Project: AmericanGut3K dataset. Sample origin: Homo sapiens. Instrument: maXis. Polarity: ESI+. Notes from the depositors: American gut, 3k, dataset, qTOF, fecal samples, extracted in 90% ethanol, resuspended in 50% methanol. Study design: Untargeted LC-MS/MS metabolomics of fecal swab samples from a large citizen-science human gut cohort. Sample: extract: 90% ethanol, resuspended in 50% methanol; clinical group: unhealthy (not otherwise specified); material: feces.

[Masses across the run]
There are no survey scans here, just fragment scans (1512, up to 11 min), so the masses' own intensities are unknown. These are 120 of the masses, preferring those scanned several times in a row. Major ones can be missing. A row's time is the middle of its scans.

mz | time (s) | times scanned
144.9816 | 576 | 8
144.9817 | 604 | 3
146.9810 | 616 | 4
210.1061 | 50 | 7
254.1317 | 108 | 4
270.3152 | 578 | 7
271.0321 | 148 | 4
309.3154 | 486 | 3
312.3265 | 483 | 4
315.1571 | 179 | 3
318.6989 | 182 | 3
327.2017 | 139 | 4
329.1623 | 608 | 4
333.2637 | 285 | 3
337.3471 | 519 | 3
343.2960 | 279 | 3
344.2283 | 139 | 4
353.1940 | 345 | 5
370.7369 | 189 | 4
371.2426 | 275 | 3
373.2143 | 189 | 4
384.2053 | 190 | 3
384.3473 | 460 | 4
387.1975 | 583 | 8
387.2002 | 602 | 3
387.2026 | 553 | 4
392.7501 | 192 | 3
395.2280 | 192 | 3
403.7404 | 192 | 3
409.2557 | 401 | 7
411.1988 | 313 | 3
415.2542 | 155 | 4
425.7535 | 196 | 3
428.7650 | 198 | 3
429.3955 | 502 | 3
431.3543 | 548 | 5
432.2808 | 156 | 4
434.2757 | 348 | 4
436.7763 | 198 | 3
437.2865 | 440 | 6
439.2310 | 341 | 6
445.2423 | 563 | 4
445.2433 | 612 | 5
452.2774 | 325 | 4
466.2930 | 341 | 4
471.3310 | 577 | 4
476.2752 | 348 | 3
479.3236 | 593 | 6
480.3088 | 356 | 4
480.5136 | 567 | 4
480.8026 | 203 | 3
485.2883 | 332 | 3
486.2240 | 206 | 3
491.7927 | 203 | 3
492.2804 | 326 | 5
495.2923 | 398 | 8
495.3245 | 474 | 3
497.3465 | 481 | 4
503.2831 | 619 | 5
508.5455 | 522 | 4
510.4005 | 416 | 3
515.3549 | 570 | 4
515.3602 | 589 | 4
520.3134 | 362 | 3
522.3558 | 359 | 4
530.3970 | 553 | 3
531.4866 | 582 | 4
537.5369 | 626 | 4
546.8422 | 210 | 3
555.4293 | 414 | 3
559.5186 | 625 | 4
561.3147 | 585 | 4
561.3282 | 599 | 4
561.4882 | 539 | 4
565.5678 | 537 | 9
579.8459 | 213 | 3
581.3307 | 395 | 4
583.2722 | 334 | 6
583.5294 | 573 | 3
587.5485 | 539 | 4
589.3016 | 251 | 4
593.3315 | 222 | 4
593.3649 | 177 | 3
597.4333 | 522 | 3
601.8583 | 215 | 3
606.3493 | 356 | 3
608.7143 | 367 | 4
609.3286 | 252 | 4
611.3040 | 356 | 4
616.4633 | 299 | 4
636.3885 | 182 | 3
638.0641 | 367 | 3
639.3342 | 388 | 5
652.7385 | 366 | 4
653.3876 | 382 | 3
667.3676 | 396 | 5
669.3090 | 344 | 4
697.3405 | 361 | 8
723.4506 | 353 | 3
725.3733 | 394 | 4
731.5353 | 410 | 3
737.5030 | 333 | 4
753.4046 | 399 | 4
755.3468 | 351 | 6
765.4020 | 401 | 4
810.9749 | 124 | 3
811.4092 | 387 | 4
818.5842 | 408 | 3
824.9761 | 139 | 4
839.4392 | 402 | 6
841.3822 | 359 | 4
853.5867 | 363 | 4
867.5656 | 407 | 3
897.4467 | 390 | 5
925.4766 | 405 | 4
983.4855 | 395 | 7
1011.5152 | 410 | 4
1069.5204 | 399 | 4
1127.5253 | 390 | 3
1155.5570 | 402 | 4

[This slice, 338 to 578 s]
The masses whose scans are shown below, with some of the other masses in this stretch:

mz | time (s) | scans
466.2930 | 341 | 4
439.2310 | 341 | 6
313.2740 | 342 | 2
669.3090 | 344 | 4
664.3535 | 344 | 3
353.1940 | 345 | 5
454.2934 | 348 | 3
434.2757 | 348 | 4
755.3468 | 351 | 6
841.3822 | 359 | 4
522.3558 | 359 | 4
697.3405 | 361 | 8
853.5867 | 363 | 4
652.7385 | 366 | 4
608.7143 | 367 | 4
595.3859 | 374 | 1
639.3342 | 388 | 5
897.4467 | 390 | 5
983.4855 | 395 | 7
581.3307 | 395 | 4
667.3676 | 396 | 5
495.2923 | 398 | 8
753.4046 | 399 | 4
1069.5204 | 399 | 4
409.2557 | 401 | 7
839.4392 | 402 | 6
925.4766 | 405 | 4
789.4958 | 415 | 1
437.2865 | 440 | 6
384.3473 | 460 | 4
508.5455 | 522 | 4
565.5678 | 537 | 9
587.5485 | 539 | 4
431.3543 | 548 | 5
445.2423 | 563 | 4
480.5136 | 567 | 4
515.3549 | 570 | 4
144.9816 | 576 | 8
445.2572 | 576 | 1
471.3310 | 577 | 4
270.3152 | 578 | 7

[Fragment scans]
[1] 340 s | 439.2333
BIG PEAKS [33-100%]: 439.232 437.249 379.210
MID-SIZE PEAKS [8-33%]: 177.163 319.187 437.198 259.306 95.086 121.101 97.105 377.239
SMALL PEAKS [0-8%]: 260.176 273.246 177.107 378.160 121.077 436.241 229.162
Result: Tentative composition C21H36NaO8+. This scan alone may not settle the call.

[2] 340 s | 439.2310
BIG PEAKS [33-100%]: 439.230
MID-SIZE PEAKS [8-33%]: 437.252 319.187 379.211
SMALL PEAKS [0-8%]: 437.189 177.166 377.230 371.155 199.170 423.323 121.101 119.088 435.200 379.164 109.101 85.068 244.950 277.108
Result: Tentative composition C21H36NaO8+. This scan alone may not settle the call.

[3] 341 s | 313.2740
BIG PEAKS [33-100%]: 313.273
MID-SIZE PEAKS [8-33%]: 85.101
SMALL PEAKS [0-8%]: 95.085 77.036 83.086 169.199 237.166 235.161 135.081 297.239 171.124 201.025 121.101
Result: Tentative composition C19H37O3+.

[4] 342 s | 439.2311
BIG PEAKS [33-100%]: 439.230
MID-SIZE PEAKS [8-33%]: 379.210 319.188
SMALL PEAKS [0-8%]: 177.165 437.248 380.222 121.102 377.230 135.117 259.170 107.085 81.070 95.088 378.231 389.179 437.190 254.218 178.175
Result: The ion is C21H36NaO8+. This scan alone may not settle the call.
Fragment ions: 439.230 C21H36NaO8+ (precursor); 377.230 C20H34NaO5+; 135.117 C10H15+; 121.102 C9H13+; 107.085 C8H11+; 81.070 C6H9+

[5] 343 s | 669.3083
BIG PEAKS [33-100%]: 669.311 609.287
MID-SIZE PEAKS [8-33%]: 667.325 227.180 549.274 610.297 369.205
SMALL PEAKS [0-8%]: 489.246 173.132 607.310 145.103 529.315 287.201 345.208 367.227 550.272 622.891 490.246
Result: Tentative composition C31H50NaO14+.
Fragment ions: 669.311 C31H50NaO14+ (precursor); 609.287 C29H46NaO12+; 607.310 C30H48NaO11+; 550.272 C27H43NaO10+•; 529.315 C29H46NaO7+; 489.246 C25H38NaO8+; 369.205 C21H30NaO4+; 367.227 C24H31O3+; 345.208 C21H29O4+; 287.201 C19H27O2+; 227.180 C17H23+; 173.132 C13H17+

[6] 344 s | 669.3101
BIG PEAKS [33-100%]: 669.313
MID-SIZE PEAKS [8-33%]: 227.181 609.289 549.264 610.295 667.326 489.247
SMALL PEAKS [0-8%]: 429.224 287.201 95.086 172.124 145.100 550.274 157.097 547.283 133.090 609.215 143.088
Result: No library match. No confident formula. Precursor loses C2H4O2 to 609.289, C6H12O6 to 489.247. Fragments with one fitting formula: 145.100 C11H13+, 95.086 C7H11+.

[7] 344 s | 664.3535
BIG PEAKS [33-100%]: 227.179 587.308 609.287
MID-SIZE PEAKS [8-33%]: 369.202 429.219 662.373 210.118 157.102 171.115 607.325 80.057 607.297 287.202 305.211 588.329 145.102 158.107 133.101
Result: Tentative composition C31H54NO14+. This ion alone may not settle the call.

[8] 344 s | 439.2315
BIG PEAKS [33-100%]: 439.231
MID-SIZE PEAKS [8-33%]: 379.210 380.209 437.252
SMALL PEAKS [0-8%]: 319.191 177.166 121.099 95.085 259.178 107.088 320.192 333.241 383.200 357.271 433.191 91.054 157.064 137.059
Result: The ion is C21H36NaO8+. This scan alone may not settle the call.

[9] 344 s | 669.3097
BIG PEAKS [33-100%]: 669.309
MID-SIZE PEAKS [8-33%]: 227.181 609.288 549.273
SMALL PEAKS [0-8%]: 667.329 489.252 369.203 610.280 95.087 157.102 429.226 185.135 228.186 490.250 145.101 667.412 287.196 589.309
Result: Tentative composition C31H50NaO14+. This scan alone may not settle the call.

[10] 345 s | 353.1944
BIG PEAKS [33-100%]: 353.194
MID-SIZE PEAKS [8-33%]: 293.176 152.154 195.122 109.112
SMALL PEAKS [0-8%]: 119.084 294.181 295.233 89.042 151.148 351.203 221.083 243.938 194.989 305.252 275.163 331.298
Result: The ion is C17H30NaO6+. This scan alone may not settle the call.

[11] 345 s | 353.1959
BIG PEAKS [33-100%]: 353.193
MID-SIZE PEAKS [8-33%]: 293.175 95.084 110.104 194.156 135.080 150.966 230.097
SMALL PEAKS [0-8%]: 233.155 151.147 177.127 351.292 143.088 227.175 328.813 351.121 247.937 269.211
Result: Tentative composition C17H30NaO6+. This scan alone may not settle the call.

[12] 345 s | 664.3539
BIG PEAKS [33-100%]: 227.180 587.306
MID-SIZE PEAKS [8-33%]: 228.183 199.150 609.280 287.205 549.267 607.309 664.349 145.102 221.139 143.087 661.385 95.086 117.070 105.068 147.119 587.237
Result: Tentative composition C31H54NO14+. This ion alone may not settle the call.

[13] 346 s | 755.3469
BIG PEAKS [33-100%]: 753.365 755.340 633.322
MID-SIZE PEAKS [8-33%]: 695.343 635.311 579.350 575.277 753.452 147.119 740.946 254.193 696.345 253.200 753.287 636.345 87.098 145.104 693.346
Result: Tentative composition C35H56NaO16+. This ion alone may not settle the call.

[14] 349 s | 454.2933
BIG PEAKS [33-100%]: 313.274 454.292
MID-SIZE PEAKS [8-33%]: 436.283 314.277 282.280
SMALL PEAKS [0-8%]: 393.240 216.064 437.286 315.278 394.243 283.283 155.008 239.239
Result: [M+H]+ of LPE 16:0, C21H44NO7P; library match, given at the level the spectrum supports. Class: lysophosphatidylethanolamine.
Fragment ions: 454.292 C21H45NO7P+ (precursor); 436.283 C21H43NO6P+; 393.240 C19H38O6P+; 313.274 C19H37O3+; 282.280 C18H36NO+

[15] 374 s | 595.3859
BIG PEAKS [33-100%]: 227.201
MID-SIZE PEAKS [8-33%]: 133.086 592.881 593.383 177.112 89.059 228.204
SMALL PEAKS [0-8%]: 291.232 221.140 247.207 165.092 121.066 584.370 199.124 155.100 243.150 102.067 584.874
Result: Tentative composition C31H56NaO9+. This scan alone may not settle the call.
Fragment ions: 291.232 C19H31O2+; 227.201 C14H27O2+; 165.092 C10H13O2+
Candidates for C31H56O9 [M+Na]+, with the chance of each: CCCCCCCCCc1ccc(OCCOCCOCCOCCOCCOCCOCCOCCO)cc1, p=0.19; CCCCCCC(C)(C)c1ccc(OCCOCCOCCOCCOCCOCCOCCOCCO)cc1, p=0.11; none of these, p=0.70

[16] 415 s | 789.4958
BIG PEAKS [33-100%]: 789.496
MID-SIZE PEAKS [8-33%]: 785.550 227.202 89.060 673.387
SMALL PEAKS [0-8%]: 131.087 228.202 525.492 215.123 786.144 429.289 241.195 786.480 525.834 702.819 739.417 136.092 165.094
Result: The ion is C39H74NaO14+. This ion alone may not settle the call.

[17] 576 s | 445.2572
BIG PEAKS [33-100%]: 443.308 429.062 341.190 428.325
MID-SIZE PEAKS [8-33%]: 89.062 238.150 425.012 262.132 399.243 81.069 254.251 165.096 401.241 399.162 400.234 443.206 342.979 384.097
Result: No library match. No confident formula. Precursor loses CH3NO to 400.234. Fragments with one fitting formula: 81.069 C6H9+.

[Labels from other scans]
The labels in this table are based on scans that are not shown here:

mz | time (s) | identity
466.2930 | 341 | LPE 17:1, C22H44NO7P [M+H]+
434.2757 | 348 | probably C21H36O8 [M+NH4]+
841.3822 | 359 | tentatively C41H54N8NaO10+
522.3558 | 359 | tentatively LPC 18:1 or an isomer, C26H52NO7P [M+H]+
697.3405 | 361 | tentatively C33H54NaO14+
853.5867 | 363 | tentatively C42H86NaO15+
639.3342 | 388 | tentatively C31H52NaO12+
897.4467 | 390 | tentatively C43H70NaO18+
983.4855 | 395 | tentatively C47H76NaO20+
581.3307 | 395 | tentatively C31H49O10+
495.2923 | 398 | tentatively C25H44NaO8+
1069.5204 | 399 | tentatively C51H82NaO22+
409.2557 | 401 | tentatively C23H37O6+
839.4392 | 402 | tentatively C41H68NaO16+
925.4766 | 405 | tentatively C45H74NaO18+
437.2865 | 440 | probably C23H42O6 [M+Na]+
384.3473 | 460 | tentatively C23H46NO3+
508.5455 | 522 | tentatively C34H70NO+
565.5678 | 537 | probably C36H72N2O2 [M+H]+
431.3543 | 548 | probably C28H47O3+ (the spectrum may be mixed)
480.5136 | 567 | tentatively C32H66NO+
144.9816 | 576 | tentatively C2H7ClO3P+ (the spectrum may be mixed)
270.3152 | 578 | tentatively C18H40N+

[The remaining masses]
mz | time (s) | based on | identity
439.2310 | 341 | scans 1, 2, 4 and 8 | tentatively C21H36NaO8+
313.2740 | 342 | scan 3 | tentatively C19H37O3+
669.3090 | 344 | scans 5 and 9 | tentatively C31H50NaO14+
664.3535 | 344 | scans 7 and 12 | tentatively C31H54NO14+
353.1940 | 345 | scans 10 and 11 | probably C17H30NaO6+
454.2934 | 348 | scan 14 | putatively LPE 16:0, C21H44NO7P [M+H]+
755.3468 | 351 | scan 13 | tentatively C35H56NaO16+
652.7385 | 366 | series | probably a PEG-type polymer or detergent, one of a series with steps of C2H4O
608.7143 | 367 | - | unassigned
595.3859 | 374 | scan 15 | tentatively C31H56NaO9+
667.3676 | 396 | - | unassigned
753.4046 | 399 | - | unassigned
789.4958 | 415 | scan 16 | probably C39H74NaO14+
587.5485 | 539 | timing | probably [M+Na]+ of the molecule that gives 565.5678 (C36H72N2O2)
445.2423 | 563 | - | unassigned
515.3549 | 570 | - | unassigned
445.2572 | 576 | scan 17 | unassigned
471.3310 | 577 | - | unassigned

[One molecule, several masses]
- At 537 s, 2 masses probably come from one molecule, C36H72N2O2: 565.5678 [M+H]+ and 587.5485 [M+Na]+.